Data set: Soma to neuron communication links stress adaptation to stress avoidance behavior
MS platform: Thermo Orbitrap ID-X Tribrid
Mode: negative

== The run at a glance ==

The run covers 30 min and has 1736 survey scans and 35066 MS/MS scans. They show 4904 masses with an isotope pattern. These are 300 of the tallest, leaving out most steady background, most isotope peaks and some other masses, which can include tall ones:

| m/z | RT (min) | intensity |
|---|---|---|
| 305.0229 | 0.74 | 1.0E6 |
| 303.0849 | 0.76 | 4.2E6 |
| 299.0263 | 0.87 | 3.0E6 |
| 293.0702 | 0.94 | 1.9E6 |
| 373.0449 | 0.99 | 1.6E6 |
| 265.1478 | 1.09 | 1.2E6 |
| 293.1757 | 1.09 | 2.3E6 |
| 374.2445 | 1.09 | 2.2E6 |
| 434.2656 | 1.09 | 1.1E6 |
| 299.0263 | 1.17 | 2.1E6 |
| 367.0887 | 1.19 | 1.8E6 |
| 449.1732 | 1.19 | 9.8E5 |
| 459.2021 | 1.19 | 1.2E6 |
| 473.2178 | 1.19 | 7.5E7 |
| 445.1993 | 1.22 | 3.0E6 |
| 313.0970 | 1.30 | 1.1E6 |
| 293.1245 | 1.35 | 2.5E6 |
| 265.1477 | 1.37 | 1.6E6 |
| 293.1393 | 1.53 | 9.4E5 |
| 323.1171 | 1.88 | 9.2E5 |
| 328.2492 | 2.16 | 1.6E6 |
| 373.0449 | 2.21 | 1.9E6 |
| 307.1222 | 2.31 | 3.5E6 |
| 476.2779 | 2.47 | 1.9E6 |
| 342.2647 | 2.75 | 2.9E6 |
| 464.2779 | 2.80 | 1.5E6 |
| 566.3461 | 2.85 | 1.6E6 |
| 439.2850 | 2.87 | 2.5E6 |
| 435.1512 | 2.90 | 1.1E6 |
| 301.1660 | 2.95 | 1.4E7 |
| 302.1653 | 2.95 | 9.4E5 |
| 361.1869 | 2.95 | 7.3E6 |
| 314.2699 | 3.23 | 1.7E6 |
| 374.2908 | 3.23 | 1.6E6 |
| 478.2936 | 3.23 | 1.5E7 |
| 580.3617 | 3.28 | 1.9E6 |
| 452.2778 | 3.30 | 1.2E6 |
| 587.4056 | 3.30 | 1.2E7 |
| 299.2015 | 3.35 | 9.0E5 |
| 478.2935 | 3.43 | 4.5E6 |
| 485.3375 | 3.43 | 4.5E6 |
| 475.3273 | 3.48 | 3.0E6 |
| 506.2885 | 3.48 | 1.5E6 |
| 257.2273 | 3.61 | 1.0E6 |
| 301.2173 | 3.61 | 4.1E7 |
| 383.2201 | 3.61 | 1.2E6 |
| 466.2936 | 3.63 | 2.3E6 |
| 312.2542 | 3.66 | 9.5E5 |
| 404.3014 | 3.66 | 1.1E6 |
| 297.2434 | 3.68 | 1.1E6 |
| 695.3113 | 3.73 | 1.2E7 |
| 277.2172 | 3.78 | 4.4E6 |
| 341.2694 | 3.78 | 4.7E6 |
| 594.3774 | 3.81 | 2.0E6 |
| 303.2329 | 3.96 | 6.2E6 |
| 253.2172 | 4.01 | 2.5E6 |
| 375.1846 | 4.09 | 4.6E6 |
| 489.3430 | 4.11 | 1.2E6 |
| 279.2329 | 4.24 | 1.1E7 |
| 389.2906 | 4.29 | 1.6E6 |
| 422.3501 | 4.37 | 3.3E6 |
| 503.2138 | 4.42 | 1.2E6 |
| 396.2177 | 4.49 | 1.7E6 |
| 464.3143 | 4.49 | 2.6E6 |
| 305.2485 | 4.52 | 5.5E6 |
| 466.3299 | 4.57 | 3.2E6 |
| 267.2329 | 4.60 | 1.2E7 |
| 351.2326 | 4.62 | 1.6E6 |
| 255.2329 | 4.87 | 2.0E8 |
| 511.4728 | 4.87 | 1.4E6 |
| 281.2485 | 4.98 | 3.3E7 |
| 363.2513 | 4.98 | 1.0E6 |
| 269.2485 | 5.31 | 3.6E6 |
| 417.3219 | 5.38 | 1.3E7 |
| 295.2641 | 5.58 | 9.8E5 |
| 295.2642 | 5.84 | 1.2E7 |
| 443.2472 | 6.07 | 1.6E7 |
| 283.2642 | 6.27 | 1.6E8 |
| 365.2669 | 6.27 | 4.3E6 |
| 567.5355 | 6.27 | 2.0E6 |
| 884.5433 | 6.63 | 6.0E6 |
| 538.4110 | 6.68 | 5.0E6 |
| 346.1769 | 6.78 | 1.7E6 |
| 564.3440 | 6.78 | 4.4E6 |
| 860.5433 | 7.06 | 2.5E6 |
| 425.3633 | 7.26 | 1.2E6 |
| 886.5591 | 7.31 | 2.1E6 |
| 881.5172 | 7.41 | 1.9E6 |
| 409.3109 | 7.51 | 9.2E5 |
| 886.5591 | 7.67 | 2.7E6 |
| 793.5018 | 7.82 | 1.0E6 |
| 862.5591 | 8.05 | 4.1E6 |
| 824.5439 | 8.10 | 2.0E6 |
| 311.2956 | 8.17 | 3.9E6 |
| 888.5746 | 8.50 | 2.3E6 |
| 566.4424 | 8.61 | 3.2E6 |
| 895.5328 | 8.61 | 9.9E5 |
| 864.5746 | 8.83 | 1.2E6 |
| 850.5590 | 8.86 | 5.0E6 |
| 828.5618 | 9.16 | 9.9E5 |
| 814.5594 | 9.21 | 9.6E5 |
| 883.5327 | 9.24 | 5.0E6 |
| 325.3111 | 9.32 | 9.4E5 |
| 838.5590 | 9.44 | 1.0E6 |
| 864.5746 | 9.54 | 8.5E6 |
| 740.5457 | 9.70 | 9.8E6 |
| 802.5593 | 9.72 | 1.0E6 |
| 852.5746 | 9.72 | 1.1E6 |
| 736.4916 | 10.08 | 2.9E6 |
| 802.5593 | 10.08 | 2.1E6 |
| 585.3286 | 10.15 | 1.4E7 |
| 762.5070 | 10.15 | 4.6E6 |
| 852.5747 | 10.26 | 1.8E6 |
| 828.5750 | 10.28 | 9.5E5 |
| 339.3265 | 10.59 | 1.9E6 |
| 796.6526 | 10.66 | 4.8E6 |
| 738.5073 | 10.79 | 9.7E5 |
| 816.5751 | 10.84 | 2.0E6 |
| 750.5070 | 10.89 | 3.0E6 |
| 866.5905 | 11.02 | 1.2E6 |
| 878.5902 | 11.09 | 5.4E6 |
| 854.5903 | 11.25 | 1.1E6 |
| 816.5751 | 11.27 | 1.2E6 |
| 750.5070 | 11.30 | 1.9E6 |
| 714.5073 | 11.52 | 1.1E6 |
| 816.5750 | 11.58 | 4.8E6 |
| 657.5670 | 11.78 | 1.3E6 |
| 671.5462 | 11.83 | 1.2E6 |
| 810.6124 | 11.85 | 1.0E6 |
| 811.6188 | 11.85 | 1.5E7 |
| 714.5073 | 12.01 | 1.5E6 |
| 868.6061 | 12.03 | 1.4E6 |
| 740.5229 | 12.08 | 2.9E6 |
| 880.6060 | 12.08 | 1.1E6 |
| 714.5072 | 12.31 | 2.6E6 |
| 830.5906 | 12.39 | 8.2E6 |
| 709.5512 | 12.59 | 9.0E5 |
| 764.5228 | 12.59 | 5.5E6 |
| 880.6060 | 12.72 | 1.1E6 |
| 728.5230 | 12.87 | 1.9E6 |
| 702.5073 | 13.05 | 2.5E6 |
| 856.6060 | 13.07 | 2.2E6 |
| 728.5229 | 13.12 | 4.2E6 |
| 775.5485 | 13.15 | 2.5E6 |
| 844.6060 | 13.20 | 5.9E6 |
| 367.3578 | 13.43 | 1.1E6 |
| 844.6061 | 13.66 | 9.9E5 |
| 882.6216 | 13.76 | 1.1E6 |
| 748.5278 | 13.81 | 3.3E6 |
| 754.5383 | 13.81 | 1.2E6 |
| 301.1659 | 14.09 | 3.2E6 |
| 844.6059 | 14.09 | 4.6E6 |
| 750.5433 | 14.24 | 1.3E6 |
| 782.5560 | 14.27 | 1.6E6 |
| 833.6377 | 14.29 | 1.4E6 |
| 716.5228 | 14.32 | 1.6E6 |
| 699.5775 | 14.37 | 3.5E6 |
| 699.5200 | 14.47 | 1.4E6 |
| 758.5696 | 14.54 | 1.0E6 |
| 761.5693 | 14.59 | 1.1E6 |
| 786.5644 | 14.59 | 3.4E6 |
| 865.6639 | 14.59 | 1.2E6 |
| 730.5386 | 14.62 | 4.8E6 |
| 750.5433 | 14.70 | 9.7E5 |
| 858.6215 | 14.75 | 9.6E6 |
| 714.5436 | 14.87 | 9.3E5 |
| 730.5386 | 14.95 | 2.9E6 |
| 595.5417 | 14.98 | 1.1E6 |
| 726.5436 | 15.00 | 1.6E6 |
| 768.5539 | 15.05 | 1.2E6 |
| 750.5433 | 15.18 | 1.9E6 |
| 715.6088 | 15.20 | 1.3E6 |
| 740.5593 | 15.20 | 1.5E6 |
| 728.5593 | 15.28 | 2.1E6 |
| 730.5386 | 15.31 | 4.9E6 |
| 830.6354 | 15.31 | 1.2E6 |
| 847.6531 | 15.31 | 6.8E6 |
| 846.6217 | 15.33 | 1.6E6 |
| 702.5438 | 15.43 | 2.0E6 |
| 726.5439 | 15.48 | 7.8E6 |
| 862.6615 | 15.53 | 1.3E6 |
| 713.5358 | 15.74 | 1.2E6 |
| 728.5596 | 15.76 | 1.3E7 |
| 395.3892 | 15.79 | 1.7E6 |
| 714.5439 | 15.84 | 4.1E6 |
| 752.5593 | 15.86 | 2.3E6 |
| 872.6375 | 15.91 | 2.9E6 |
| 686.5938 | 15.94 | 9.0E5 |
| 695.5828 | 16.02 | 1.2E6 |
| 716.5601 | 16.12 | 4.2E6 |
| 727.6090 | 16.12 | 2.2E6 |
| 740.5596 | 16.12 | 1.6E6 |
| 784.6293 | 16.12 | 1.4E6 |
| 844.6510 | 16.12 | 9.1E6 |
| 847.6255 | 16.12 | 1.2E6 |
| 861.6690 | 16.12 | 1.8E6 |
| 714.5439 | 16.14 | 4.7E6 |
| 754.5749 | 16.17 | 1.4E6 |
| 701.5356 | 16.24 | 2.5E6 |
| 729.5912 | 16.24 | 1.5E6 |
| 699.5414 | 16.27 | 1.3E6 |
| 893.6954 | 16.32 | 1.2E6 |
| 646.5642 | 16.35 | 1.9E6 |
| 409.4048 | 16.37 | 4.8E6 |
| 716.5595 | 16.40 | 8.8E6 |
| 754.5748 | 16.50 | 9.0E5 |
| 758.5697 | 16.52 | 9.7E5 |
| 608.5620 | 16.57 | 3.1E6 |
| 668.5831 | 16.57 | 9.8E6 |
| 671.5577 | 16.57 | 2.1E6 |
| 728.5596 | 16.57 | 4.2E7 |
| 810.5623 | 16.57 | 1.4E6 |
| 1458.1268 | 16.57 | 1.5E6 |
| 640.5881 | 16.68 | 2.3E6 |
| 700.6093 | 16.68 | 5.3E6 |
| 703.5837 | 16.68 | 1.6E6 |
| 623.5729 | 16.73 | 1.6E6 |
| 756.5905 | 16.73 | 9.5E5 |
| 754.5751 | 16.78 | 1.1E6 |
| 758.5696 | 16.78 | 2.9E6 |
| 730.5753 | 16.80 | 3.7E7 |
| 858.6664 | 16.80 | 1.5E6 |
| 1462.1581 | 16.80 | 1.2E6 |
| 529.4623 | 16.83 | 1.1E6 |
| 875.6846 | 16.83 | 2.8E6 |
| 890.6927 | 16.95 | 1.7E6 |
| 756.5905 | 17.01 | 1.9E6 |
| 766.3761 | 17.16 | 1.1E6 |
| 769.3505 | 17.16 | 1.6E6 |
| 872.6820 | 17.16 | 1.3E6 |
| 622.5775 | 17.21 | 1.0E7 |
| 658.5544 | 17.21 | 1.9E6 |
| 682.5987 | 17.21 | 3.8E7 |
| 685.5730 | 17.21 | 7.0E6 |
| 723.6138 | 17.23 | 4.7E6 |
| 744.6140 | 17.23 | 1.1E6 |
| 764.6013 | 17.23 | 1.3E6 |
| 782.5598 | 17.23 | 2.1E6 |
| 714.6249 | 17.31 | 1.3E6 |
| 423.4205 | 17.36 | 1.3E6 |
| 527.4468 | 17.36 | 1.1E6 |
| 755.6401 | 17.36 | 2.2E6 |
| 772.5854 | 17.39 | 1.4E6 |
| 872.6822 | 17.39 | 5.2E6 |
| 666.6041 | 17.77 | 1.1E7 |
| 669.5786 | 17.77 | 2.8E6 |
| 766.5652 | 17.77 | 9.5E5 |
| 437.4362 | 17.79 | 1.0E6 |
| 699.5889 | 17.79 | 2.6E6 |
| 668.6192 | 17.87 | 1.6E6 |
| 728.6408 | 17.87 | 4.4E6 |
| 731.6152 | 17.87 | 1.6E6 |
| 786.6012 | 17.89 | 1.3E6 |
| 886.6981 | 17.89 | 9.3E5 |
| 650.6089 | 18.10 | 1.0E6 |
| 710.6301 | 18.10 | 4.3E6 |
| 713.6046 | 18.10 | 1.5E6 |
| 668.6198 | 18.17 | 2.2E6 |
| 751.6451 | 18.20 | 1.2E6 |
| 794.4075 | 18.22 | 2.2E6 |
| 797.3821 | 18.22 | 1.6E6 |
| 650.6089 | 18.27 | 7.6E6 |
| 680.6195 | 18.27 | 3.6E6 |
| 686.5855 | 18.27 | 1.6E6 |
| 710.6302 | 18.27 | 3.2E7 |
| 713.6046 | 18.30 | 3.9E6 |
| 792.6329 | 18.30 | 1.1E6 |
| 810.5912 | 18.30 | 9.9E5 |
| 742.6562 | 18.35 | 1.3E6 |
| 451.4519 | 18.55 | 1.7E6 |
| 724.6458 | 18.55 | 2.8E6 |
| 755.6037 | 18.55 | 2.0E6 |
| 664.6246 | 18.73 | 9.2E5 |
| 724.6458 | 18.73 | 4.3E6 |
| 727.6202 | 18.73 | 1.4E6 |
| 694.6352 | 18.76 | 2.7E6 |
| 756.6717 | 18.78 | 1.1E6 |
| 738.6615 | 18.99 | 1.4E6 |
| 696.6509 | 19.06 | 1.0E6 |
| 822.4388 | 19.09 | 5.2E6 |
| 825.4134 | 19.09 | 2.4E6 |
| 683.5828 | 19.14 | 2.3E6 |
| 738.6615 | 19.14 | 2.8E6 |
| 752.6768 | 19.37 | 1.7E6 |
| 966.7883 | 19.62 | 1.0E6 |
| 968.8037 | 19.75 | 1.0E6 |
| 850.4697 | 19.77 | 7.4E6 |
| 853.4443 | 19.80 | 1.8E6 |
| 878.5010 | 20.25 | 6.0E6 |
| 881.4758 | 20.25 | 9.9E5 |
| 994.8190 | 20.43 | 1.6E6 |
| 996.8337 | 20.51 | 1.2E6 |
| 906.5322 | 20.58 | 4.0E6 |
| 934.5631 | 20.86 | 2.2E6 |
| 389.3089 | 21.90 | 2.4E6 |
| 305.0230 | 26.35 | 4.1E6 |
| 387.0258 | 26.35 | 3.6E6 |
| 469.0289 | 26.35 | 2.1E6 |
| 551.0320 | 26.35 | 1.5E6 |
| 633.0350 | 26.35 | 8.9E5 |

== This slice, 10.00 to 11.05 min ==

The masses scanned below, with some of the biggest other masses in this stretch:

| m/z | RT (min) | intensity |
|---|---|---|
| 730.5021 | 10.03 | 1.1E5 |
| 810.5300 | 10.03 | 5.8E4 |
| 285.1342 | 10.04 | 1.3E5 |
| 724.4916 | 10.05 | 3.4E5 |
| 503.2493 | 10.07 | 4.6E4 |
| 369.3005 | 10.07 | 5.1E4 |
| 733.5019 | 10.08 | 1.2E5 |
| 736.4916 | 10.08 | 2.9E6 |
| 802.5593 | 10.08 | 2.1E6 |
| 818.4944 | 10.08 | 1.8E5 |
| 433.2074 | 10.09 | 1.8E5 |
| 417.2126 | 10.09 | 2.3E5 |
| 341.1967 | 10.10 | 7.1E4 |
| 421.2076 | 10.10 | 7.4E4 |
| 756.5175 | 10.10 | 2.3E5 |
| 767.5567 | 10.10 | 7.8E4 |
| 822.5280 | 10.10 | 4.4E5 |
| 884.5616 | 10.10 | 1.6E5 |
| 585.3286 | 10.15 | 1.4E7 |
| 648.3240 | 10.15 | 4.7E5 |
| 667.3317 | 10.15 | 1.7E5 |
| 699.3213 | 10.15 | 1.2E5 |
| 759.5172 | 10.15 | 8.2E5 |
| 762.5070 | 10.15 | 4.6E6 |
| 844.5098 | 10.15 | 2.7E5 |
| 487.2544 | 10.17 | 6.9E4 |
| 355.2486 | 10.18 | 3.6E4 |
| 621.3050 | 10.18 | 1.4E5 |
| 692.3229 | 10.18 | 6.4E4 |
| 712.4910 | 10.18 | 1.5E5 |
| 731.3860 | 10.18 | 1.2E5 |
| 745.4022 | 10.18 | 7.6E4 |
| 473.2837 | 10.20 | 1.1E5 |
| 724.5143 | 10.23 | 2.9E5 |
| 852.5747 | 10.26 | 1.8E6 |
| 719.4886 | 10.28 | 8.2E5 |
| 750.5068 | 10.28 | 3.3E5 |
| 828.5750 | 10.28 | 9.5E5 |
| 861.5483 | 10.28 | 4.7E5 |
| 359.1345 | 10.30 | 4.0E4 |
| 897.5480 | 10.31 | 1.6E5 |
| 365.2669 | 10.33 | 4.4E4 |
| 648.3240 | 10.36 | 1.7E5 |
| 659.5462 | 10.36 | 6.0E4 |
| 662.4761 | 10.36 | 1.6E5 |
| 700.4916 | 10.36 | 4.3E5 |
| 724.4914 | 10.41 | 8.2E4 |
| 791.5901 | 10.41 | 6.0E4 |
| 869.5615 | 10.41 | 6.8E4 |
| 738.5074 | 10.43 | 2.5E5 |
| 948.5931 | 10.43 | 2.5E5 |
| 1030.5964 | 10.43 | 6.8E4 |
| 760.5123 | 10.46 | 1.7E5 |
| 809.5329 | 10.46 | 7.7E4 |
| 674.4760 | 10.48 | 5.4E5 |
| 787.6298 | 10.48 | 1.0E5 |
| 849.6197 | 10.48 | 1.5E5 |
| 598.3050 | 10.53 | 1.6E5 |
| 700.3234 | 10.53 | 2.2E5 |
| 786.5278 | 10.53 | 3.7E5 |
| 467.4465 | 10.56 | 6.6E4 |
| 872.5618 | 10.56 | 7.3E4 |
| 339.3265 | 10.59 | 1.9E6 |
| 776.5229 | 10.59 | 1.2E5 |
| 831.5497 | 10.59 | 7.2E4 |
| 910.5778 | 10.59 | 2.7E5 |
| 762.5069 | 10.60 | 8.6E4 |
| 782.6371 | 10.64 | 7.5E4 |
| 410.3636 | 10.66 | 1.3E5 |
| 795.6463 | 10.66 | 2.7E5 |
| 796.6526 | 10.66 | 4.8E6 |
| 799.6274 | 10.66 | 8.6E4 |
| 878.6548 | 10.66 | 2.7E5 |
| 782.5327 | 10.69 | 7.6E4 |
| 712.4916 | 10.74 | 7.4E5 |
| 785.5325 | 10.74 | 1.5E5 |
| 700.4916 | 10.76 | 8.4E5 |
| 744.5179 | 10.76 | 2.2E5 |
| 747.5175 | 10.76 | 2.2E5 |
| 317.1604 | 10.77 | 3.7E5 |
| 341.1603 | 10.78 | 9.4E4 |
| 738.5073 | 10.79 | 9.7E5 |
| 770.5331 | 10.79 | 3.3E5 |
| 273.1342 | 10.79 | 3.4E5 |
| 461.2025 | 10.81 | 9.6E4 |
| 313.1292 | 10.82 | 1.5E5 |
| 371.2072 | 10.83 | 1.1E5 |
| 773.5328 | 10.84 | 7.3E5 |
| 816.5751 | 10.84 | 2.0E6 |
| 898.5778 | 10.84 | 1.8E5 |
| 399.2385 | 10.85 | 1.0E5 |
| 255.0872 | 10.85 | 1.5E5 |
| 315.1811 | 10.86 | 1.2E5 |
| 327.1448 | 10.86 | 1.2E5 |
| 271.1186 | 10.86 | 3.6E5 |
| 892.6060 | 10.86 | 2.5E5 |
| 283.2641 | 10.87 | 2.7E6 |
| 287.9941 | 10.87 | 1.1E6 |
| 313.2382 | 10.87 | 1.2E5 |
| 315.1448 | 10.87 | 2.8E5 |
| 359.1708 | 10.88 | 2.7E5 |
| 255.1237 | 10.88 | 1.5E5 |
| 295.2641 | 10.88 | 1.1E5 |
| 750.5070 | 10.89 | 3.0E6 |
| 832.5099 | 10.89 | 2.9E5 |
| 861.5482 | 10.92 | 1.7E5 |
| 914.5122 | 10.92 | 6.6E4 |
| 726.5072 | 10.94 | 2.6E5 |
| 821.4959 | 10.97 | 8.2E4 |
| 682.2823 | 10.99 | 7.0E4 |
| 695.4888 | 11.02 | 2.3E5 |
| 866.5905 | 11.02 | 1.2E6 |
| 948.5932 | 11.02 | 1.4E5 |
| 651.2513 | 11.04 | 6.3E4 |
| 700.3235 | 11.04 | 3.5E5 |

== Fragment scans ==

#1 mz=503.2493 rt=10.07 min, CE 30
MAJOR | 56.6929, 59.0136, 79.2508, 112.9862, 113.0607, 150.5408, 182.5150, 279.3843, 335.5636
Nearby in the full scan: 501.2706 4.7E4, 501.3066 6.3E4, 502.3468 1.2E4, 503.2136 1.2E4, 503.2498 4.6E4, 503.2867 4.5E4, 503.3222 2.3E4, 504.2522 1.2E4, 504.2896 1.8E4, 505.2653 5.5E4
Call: Ion formula probably C24H39O11-. Another ion of the same compound would help confirm this. Much of the strong signal is not assigned to this ion. The spectrum may be mixed.

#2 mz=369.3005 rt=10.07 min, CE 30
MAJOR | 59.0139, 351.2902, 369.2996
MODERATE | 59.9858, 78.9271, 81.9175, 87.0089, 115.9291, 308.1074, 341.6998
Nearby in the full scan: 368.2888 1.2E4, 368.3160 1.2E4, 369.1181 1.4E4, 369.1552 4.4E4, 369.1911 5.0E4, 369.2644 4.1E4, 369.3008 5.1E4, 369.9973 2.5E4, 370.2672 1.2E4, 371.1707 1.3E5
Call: Ion formula probably C22H41O4-. The spectrum may be mixed.

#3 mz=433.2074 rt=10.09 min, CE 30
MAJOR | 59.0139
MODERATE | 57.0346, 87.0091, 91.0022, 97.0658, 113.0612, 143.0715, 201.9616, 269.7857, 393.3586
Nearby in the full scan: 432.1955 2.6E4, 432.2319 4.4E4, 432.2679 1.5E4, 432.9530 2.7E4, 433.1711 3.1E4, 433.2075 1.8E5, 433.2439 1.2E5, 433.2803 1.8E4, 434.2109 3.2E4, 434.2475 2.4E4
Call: Ion formula probably C20H33O10-. (p = 0.65) The spectrum may be mixed.
Annotated peaks: 143.0715 = C7H11O3- | 113.0612 = C6H9O2- | 97.0658 = C6H9O- | 87.0091 = C3H3O3- | 59.0139 = C2H3O2- | 57.0346 = C3H5O-

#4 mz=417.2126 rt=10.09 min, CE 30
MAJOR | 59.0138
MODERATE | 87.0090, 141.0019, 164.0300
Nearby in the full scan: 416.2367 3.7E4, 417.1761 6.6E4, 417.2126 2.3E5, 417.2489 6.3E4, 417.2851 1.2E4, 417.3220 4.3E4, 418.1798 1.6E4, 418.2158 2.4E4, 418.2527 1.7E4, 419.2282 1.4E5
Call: Ion formula probably C20H33O9-. (p = 0.72).
Annotated peaks: 87.0090 = C3H3O3- | 59.0138 = C2H3O2-

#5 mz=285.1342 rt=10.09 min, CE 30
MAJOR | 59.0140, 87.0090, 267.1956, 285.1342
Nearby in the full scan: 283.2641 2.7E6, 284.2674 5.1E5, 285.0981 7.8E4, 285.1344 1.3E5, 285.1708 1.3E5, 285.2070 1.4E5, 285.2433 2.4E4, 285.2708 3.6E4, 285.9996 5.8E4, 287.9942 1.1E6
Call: Ion formula probably C14H21O6-. (p = 0.57) The spectrum may be mixed.
Annotated peaks: 285.1342 = C14H21O6- (precursor) | 87.0090 = C3H3O3- | 59.0140 = C2H3O2-

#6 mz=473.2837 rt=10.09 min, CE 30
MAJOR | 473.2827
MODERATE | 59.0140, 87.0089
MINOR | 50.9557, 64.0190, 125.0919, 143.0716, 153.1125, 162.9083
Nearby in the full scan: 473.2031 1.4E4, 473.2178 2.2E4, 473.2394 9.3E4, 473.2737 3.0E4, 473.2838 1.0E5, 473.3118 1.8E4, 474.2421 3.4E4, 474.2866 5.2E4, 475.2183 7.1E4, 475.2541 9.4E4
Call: Ranked ion formulas (unconfirmed): C27H41N2O3S- 0.46. The spectrum may be mixed.

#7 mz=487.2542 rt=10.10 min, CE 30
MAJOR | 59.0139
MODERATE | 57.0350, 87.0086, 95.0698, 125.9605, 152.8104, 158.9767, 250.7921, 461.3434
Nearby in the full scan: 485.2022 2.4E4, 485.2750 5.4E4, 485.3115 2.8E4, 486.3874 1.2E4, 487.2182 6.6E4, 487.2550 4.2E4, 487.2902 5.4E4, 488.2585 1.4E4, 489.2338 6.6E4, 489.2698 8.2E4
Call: Ion formula probably C24H39O10-. (p = 0.65) The spectrum may be mixed.
Annotated peaks: 87.0086 = C3H3O3- | 59.0139 = C2H3O2- | 57.0350 = C3H5O-

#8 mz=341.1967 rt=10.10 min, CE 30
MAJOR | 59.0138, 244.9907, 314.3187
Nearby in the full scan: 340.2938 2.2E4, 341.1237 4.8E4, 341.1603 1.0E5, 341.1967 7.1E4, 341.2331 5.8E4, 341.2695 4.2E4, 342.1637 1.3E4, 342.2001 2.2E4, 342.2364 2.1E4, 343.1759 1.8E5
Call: Ion formula probably C18H29O6-. The spectrum may be mixed.

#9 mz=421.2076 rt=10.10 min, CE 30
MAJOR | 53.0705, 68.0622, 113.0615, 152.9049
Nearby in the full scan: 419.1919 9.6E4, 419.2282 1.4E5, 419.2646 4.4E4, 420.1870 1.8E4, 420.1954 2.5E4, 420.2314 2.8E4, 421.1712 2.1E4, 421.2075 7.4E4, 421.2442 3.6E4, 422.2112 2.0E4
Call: Ion formula probably C19H33O10-. This scan alone may not settle the call. Much of the strong signal is not assigned to this ion.

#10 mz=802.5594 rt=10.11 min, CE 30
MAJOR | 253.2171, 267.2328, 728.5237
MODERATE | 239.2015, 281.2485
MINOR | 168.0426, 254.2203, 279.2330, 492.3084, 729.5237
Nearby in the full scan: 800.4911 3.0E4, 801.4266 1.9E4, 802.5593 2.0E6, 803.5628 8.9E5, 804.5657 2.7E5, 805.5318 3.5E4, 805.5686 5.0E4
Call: Fragments are those of a phosphatidylcholine. Mass fits PC 16:1_17:1, C41H78NO8P, as [M+CH3COO]-.
Annotated peaks: 728.5237 = C40H75NO8P- (C3H6O2 lost) | 492.3084 = C24H47NO7P- | 281.2485 = C18H33O2- | 279.2330 = C18H31O2- | 267.2328 = C17H31O2- | 253.2171 = C16H29O2- | 239.2015 = C15H27O2-

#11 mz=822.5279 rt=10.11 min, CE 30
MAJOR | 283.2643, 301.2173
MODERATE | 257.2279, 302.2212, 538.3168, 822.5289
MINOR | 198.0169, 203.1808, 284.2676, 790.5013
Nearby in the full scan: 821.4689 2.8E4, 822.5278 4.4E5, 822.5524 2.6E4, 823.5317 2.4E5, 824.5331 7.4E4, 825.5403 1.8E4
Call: Likely formula C45H78NO10P ([M-H]-, ion C45H77NO10P-). (p = 0.82). Likely class: Glycerophospholipids.
Annotated peaks: 822.5289 = C45H77NO10P- (precursor) | 790.5013 = C44H73NO9P- (CH4O lost) | 301.2173 = C20H29O2- | 283.2643 = C18H35O2- | 257.2279 = C19H29- | 203.1808 = C15H23- | 198.0169 = C4H9NO6P-
Possible structures for C45H78NO10P [M-H]- (probability): CCC=CCC=CCC=CCC=CCC=CCCCC(=O)OC(COC(=O)CCCCCCCCCCCCCCCCC)COP(=O)(O)OCCNC(=O)OC (in silico): 10% | not listed: 90%

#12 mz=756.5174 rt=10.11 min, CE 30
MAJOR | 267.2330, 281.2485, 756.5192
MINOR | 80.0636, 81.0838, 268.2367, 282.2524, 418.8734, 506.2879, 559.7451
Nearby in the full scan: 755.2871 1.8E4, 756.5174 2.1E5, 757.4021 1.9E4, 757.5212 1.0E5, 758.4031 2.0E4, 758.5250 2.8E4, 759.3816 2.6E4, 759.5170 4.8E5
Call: Ion formula probably C41H75NO9P-. This scan alone may not settle the call. (p = 0.71).
Annotated peaks: 756.5192 = C41H75NO9P- (precursor) | 281.2485 = C18H33O2- | 267.2330 = C17H31O2-

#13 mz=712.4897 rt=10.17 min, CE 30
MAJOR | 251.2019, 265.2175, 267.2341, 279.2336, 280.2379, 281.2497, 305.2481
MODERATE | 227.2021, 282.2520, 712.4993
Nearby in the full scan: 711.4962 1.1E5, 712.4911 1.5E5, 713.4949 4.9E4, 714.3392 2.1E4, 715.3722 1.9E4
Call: Likely formula C39H72NO8P ([M-H]-, ion C39H71NO8P-). (p = 0.97). Likely class: Glycerophospholipids.
Annotated peaks: 712.4993 = C39H71NO8P- (precursor) | 305.2481 = C20H33O2- | 279.2336 = C18H31O2- | 265.2175 = C17H29O2- | 251.2019 = C16H27O2- | 227.2021 = C14H27O2-

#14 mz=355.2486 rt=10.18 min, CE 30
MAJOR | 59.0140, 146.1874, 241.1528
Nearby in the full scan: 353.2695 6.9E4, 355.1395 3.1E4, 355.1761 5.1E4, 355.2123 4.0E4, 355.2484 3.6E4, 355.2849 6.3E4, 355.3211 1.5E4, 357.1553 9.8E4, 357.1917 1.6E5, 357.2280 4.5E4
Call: Composition C20H35O5-; not identified further. The spectrum may be mixed.

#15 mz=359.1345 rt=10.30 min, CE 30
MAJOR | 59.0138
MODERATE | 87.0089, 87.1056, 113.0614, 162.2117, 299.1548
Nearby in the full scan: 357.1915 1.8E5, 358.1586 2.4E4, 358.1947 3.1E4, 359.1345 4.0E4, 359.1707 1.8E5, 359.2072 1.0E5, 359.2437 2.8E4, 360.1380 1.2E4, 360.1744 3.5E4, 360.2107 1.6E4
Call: Ion formula probably C16H23O9-. (p = 0.83) The spectrum may be mixed.
Annotated peaks: 113.0614 = C6H9O2- | 87.0089 = C3H3O3- | 59.0138 = C2H3O2-

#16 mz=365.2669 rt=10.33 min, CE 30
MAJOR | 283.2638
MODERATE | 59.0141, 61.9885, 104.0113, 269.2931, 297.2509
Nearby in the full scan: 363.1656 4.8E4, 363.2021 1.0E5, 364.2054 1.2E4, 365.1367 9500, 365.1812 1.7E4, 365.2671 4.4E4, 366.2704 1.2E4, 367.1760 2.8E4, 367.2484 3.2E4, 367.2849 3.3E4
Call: Ion formula probably C20H38NaO4-. Another ion of the same compound would help confirm this. (p = 0.81).
Annotated peaks: 283.2638 = C18H35O2- (C2H3NaO2 lost) | 59.0141 = C2H3O2-

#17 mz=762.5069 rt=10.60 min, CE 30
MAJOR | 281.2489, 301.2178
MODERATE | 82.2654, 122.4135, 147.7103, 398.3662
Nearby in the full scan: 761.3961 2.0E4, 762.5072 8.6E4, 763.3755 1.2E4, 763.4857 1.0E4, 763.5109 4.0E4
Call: Likely the lipid PE 38:6 (C43H74NO8P, [M-H]-). (p = 0.72).
Annotated peaks: 301.2178 = C20H29O2- | 281.2489 = C18H33O2-

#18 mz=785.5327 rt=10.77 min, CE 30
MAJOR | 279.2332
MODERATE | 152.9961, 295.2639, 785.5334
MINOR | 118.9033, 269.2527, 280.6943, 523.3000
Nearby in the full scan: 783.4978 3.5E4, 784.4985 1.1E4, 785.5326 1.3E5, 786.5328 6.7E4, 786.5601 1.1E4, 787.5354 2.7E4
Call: PG 18:2_19:1, C43H79O10P, [M-H]-; phosphatidylglycerol (or its isomer BMP) by its class-specific fragments. Double-bond positions are not determined.
Annotated peaks: 785.5334 = C43H78O10P- (precursor) | 295.2639 = C19H35O2- | 279.2332 = C18H31O2- | 152.9961 = C3H6O5P-

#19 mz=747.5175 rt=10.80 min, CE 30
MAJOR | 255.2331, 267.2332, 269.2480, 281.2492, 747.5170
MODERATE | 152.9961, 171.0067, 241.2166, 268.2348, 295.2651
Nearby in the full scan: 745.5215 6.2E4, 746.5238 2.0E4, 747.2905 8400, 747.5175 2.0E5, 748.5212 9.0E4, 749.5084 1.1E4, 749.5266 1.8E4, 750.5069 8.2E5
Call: Lipid: PG 34:1 (C40H77O10P, [M-H]-).
Annotated peaks: 747.5170 = C40H76O10P- (precursor) | 295.2651 = C19H35O2- | 281.2492 = C18H33O2- | 269.2480 = C17H33O2- | 267.2332 = C17H31O2- | 255.2331 = C16H31O2- | 241.2166 = C15H29O2- | 171.0067 = C3H8O6P- | 152.9961 = C3H6O5P-

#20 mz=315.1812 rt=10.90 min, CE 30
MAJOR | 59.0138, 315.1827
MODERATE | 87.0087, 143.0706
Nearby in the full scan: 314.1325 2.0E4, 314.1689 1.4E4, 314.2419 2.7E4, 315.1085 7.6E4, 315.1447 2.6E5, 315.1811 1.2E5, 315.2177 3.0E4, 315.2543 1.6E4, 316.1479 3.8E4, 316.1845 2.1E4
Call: Composition C16H27O6-; not identified further. (p = 0.99).
Annotated peaks: 315.1827 = C16H27O6- (precursor) | 143.0706 = C7H11O3- | 87.0087 = C3H3O3- | 59.0138 = C2H3O2-

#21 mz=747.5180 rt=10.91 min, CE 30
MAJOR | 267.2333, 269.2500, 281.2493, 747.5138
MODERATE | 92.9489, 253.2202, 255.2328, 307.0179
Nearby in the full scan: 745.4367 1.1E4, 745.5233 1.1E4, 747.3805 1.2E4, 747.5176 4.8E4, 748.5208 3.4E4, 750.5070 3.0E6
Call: Likely formula C40H77O10P ([M-H]-, ion C40H76O10P-). (p = 0.95). Likely class: Glycerophospholipids.
Annotated peaks: 747.5138 = C40H76O10P- (precursor) | 281.2493 = C18H33O2- | 267.2333 = C17H31O2- | 255.2328 = C16H31O2-

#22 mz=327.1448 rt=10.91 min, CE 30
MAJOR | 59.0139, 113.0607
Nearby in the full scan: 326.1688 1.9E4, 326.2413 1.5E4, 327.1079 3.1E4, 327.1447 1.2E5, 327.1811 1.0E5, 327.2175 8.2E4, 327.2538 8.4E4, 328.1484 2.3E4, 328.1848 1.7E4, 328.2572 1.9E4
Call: Composition C16H23O7-; not identified further. (p = 0.93).
Annotated peaks: 113.0607 = C6H9O2- | 59.0139 = C2H3O2-

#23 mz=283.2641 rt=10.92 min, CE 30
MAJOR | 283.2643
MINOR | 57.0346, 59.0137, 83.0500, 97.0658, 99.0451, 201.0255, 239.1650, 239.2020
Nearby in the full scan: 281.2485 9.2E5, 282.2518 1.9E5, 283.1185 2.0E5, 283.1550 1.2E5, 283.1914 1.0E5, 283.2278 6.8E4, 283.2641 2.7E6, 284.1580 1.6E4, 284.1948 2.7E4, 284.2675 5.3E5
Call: Composition C18H35O2-; not identified further. (p = 1.00). Likely class: Fatty Acyls.
Annotated peaks: 283.2643 = C18H35O2- (precursor) | 239.2020 = C15H27O2- (C3H8 lost) | 99.0451 = C5H7O2- | 97.0658 = C6H9O- | 83.0500 = C5H7O- | 59.0137 = C2H3O2- | 57.0346 = C3H5O-

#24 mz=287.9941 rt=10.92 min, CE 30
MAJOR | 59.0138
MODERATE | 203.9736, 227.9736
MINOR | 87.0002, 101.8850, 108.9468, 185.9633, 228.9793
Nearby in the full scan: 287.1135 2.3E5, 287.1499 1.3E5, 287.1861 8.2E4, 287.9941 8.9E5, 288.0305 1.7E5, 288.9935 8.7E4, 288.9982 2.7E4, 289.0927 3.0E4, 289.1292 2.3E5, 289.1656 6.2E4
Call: Mass differences fit C2H4O2 to 227.9736. Ranked ion formulas (unconfirmed): C6H11NO8PS- 0.39.

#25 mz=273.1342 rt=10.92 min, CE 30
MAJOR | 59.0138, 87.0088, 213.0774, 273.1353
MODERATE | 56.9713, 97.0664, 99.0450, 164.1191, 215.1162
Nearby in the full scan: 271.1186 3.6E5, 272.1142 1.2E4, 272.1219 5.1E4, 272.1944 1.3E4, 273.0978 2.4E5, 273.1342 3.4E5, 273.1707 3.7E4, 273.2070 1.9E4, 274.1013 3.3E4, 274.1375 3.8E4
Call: Composition C13H21O6-; not identified further. (p = 1.00).
Annotated peaks: 273.1353 = C13H21O6- (precursor) | 213.0774 = C10H13O5- (C3H8O lost) | 99.0450 = C5H7O2- | 97.0664 = C6H9O- | 87.0088 = C3H3O3- | 59.0138 = C2H3O2-

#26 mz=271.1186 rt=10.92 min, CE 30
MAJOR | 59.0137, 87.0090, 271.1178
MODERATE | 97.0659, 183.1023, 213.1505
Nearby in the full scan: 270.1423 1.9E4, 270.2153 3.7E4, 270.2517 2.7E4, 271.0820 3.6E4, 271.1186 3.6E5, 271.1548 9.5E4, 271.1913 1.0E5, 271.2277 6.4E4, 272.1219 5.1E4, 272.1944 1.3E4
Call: Ion formula probably C13H19O6-. (p = 0.62).
Annotated peaks: 271.1178 = C13H19O6- (precursor) | 183.1023 = C10H15O3- (C3H4O3 lost) | 97.0659 = C6H9O- | 87.0090 = C3H3O3- | 59.0137 = C2H3O2-

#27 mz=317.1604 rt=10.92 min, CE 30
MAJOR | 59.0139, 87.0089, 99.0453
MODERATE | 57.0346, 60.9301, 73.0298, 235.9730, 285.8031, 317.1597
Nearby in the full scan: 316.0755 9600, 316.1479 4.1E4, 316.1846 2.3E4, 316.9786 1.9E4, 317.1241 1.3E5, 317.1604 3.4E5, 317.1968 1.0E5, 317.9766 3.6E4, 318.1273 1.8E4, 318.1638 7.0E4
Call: Composition C15H25O7-; not identified further. (p = 0.92).
Annotated peaks: 317.1597 = C15H25O7- (precursor) | 99.0453 = C5H7O2- | 87.0089 = C3H3O3- | 73.0298 = C3H5O2- | 59.0139 = C2H3O2- | 57.0346 = C3H5O-

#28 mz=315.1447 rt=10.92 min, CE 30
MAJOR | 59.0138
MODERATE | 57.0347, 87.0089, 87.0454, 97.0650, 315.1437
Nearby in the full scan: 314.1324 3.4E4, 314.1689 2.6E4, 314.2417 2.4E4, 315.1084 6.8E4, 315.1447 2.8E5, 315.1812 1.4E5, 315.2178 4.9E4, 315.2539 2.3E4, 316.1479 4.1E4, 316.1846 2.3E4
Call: Ion formula probably C15H23O7-. (p = 0.79) The spectrum may be mixed.
Annotated peaks: 315.1437 = C15H23O7- (precursor) | 97.0650 = C6H9O- | 87.0454 = C4H7O2- | 87.0089 = C3H3O3- | 59.0138 = C2H3O2- | 57.0347 = C3H5O-

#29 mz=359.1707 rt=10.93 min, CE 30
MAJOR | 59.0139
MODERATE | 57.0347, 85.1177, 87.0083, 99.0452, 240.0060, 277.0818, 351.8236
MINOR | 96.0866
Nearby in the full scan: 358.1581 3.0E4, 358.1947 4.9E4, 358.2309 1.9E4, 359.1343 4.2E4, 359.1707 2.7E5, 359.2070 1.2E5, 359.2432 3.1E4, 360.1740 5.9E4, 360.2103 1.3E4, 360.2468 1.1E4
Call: Composition C17H27O8-; not identified further. (p = 0.97).
Annotated peaks: 99.0452 = C5H7O2- | 87.0083 = C3H3O3- | 59.0139 = C2H3O2- | 57.0347 = C3H5O-

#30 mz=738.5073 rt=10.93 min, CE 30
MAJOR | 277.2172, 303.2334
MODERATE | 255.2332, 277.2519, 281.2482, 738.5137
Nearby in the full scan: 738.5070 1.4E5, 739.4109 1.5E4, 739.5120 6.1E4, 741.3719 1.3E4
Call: Lipid PE 36:4 (C41H74NO8P, [M-H]-); chains and positions are not fixed. (p = 0.93).
Annotated peaks: 738.5137 = C41H73NO8P- (precursor) | 303.2334 = C20H31O2- | 281.2482 = C18H33O2- | 277.2172 = C18H29O2- | 255.2332 = C16H31O2-

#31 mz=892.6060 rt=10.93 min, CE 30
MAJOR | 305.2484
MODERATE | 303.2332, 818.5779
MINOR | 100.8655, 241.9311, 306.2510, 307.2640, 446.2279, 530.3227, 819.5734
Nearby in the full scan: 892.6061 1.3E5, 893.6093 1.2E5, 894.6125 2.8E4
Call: Likely formula C48H84NO8P ([M+CH3COO]-, ion C50H87NO10P-). (p = 0.97). Likely class: Glycerophospholipids.
Annotated peaks: 307.2640 = C20H35O2- | 305.2484 = C20H33O2- | 303.2332 = C20H31O2-

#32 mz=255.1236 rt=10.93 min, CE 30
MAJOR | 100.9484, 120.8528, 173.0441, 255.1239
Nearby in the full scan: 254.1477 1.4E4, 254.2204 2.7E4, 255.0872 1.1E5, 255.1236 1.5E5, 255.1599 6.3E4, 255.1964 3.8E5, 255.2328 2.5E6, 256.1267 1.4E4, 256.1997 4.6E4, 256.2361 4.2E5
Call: Ion formula probably C13H19O5-. This scan alone may not settle the call. The spectrum may be mixed.

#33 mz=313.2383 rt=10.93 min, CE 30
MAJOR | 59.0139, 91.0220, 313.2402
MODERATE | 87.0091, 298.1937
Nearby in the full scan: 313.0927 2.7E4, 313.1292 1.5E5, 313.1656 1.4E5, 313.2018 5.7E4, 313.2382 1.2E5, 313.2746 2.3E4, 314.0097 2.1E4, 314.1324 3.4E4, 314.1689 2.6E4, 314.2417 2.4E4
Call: Ion formula probably C18H33O4-. (p = 0.57) The spectrum may be mixed.
Annotated peaks: 313.2402 = C18H33O4- (precursor) | 87.0091 = C3H3O3- | 59.0139 = C2H3O2-

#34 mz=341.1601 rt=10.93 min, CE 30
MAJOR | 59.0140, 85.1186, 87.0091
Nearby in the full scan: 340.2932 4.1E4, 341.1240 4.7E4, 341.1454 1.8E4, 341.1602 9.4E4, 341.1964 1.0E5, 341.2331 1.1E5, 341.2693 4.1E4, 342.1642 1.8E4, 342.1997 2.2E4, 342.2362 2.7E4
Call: Composition C17H25O7-; not identified further. (p = 0.94).
Annotated peaks: 87.0091 = C3H3O3- | 59.0140 = C2H3O2-

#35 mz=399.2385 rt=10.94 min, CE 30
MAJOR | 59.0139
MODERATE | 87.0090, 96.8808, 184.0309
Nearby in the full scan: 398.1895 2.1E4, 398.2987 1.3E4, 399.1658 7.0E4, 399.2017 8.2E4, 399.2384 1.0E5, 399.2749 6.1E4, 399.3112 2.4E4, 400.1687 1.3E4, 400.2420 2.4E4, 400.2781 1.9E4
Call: Composition C21H35O7-; not identified further. (p = 0.95).
Annotated peaks: 87.0090 = C3H3O3- | 59.0139 = C2H3O2-

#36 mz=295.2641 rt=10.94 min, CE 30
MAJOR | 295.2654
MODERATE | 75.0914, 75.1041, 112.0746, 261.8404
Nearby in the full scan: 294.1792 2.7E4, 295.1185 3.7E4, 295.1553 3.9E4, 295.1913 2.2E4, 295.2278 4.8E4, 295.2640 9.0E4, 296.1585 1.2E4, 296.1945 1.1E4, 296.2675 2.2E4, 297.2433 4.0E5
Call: Composition C19H35O2-; not identified further. May be an in-source fragment. The spectrum may be mixed.

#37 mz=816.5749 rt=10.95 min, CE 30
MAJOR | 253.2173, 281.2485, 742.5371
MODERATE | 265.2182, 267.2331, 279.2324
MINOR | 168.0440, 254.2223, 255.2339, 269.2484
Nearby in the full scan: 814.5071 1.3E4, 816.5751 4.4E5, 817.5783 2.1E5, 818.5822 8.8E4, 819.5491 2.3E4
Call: phosphatidylcholine; PC 16:1_18:1; C42H80NO8P; [M+CH3COO]-.
Annotated peaks: 742.5371 = C41H77NO8P- (C3H6O2 lost) | 281.2485 = C18H33O2- | 279.2324 = C18H31O2- | 269.2484 = C17H33O2- | 267.2331 = C17H31O2- | 265.2182 = C17H29O2- | 255.2339 = C16H31O2- | 253.2173 = C16H29O2- | 168.0440 = C4H11NO4P-

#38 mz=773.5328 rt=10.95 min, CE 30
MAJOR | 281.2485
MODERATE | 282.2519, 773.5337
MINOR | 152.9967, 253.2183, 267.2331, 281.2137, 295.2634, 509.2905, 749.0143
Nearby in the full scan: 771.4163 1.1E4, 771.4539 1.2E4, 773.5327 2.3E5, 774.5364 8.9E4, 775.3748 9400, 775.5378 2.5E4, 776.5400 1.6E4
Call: [M-H]- of PG 18:1_18:1, C42H79O10P (rule-based lipid annotation). Chain lengths come from the fragments; sn-positions and double-bond positions are open.
Annotated peaks: 773.5337 = C42H78O10P- (precursor) | 281.2485 = C18H33O2- | 152.9967 = C3H6O5P-

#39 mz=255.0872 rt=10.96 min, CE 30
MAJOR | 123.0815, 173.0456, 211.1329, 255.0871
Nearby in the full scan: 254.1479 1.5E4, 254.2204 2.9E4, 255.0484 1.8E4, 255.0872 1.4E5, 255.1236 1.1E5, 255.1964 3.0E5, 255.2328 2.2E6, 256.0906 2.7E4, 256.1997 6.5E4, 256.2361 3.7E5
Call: Ion formula probably C12H15O6-. This scan alone may not settle the call. (p = 0.86) The spectrum may be mixed.
Annotated peaks: 255.0871 = C12H15O6- (precursor) | 173.0456 = C7H9O5- (C5H6O lost) | 123.0815 = C8H11O-

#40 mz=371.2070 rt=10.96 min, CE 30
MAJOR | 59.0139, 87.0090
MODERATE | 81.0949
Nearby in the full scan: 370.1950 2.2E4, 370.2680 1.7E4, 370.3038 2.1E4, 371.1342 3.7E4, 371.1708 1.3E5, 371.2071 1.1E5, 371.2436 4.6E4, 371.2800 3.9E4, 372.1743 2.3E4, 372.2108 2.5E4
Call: Composition C19H31O7-; not identified further. (p = 0.96).
Annotated peaks: 87.0090 = C3H3O3- | 59.0139 = C2H3O2-

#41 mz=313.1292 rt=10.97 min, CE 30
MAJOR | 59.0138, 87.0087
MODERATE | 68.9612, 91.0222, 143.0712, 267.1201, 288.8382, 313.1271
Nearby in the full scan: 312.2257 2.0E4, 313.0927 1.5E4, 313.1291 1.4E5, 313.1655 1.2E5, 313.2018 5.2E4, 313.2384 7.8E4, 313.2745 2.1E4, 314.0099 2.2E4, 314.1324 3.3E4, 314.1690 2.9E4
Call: Ion formula probably C15H21O7-. This scan alone may not settle the call. (p = 0.83) The spectrum may be mixed.
Annotated peaks: 313.1271 = C15H21O7- (precursor) | 143.0712 = C7H11O3- | 87.0087 = C3H3O3- | 59.0138 = C2H3O2-

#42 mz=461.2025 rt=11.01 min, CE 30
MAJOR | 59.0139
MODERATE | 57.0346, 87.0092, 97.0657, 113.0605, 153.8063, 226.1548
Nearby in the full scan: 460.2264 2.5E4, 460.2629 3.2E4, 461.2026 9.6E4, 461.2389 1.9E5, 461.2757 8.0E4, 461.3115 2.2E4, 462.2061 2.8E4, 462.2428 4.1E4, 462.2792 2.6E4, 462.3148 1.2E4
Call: Composition C21H33O11-; not identified further. (p = 0.99).
Annotated peaks: 113.0605 = C6H9O2- | 97.0657 = C6H9O- | 87.0092 = C3H3O3- | 59.0139 = C2H3O2- | 57.0346 = C3H5O-

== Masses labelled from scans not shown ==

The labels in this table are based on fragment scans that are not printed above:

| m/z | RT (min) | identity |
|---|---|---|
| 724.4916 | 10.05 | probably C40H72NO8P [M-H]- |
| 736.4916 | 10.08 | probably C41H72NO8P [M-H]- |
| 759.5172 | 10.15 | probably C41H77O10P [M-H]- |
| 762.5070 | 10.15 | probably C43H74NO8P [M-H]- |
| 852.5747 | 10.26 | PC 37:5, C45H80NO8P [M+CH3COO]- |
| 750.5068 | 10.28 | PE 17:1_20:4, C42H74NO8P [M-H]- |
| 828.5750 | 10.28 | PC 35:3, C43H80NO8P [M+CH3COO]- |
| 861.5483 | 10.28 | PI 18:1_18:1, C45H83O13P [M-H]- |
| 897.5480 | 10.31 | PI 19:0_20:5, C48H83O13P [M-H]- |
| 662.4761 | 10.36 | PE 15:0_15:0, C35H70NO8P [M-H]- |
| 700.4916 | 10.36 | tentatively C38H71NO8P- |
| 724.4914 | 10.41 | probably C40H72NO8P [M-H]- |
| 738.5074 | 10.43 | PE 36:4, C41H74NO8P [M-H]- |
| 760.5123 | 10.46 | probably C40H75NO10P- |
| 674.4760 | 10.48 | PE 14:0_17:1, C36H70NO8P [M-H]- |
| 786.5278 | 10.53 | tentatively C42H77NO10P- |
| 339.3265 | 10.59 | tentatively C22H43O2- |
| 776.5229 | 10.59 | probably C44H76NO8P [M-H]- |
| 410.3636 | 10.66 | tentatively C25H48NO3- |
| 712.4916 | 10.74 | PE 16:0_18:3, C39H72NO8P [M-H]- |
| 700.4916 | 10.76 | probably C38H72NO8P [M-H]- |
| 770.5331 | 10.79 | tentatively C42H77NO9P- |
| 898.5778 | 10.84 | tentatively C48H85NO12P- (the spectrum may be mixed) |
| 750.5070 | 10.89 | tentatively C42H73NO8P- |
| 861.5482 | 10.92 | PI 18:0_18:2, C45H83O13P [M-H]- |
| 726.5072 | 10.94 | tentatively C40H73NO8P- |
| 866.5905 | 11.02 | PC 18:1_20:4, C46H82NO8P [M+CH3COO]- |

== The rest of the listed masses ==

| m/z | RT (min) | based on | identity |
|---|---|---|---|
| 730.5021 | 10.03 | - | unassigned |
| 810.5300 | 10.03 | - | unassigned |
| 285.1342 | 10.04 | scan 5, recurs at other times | tentatively C14H21O6- (the spectrum may be mixed) (perhaps background, or a peak's tail) |
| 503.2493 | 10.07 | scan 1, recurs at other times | tentatively C24H39O11- (the spectrum may be mixed) (perhaps background, or a peak's tail) |
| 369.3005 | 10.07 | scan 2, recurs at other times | tentatively C22H41O4- (the spectrum may be mixed) (perhaps background, or a peak's tail) |
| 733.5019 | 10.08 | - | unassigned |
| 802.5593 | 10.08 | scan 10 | PC 16:1_17:1, C41H78NO8P [M+CH3COO]- |
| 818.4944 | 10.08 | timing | probably [M-H+CH3COONa]- of the molecule that gives 736.4916 (C41H72NO8P) |
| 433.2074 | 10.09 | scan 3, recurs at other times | tentatively C20H33O10- (the spectrum may be mixed) (perhaps background, or a peak's tail) |
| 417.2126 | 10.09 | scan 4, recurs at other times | tentatively C20H33O9- (perhaps background, or a peak's tail) |
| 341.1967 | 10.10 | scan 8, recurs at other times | tentatively C18H29O6- (the spectrum may be mixed) (perhaps background, or a peak's tail) |
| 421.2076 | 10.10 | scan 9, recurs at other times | tentatively C19H33O10- (the spectrum may be mixed) (perhaps background, or a peak's tail) |
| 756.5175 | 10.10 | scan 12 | tentatively C41H75NO9P- |
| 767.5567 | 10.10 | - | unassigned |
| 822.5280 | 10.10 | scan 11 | probably C45H78NO10P [M-H]- |
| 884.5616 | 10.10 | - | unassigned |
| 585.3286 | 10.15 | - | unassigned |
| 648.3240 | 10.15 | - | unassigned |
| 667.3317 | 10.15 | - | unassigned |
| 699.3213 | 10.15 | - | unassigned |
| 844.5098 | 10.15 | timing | probably [M-H+CH3COONa]- of the molecule that gives 762.5070 (C43H74NO8P) |
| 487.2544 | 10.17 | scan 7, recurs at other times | tentatively C24H39O10- (the spectrum may be mixed) (perhaps background, or a peak's tail) |
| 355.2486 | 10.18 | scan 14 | probably C20H35O5- (the spectrum may be mixed) |
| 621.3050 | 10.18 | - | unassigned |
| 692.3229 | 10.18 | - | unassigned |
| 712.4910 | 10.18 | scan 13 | probably C39H72NO8P [M-H]- |
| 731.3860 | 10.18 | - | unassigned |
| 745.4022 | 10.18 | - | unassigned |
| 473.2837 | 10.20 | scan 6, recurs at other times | unassigned (perhaps background, or a peak's tail) |
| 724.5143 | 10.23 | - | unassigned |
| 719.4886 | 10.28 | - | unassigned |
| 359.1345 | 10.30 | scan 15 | tentatively C16H23O9- (the spectrum may be mixed) |
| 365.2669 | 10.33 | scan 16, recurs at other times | tentatively C20H38NaO4- (perhaps background, or a peak's tail) |
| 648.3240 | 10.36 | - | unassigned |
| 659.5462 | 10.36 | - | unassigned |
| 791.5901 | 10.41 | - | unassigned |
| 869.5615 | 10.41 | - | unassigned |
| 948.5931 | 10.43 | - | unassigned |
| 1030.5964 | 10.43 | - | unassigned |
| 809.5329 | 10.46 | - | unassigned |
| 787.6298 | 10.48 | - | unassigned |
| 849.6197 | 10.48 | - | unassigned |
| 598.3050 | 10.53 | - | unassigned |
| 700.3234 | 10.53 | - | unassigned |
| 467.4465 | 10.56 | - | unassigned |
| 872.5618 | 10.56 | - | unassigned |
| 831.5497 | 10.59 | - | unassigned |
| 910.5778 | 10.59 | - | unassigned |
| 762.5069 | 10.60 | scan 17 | likely PE 38:6, C43H74NO8P [M-H]- |
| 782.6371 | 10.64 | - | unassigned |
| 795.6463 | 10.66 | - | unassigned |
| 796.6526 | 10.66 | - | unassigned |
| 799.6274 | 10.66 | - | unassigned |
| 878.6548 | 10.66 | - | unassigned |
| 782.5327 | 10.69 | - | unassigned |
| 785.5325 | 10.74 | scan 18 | PG 18:2_19:1 or its isomer BMP, C43H79O10P [M-H]- |
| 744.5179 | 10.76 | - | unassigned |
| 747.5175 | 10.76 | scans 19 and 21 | PG 34:1 or its isomer BMP, C40H77O10P [M-H]- |
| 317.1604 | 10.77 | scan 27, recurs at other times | C15H25O7- (perhaps background, or a peak's tail) |
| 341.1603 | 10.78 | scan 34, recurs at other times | C17H25O7- (perhaps background, or a peak's tail) |
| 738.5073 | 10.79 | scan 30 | PE 36:4, C41H74NO8P [M-H]- |
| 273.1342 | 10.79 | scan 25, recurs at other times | C13H21O6- (perhaps background, or a peak's tail) |
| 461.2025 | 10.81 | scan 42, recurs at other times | C21H33O11- (perhaps background, or a peak's tail) |
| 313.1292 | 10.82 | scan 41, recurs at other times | tentatively C15H21O7- (the spectrum may be mixed) (perhaps background, or a peak's tail) |
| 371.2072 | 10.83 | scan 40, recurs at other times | C19H31O7- (perhaps background, or a peak's tail) |
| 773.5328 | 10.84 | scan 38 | PG 18:1_18:1 or its isomer BMP, C42H79O10P [M-H]- |
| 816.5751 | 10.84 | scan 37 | PC 16:1_18:1, C42H80NO8P [M+CH3COO]- |
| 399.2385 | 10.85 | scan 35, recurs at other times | C21H35O7- (perhaps background, or a peak's tail) |
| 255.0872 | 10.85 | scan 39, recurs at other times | tentatively C12H15O6- (the spectrum may be mixed) (perhaps background, or a peak's tail) |
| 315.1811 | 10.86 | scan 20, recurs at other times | C16H27O6- (perhaps background, or a peak's tail) |
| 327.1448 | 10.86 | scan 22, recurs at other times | C16H23O7- (perhaps background, or a peak's tail) |
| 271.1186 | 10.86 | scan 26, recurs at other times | tentatively C13H19O6- (perhaps background, or a peak's tail) |
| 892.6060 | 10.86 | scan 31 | probably C48H84NO8P [M+CH3COO]- |
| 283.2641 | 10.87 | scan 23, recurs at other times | C18H35O2- (perhaps background, or a peak's tail) |
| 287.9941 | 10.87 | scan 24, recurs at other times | unassigned (perhaps background, or a peak's tail) |
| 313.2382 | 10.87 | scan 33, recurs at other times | tentatively C18H33O4- (the spectrum may be mixed) (perhaps background, or a peak's tail) |
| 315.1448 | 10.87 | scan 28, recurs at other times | tentatively C15H23O7- (the spectrum may be mixed) (perhaps background, or a peak's tail) |
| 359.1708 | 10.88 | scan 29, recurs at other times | C17H27O8- (perhaps background, or a peak's tail) |
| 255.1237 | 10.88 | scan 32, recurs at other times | tentatively C13H19O5- (the spectrum may be mixed) (perhaps background, or a peak's tail) |
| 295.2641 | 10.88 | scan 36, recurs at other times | probably C19H35O2- (the spectrum may be mixed) (perhaps background, or a peak's tail) |
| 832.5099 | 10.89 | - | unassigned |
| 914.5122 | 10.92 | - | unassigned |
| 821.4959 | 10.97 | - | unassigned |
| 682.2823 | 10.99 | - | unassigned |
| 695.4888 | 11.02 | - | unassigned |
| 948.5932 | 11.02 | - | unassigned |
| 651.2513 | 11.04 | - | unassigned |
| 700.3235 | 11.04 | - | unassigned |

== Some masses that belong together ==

- At 10.08 min, 2 masses probably come from one molecule, C41H72NO8P: 736.4916 [M-H]- and 818.4944 [M-H+CH3COONa]-.
- At 10.15 min, 2 masses probably come from one molecule, C43H74NO8P: 762.5070 [M-H]- and 844.5098 [M-H+CH3COONa]-.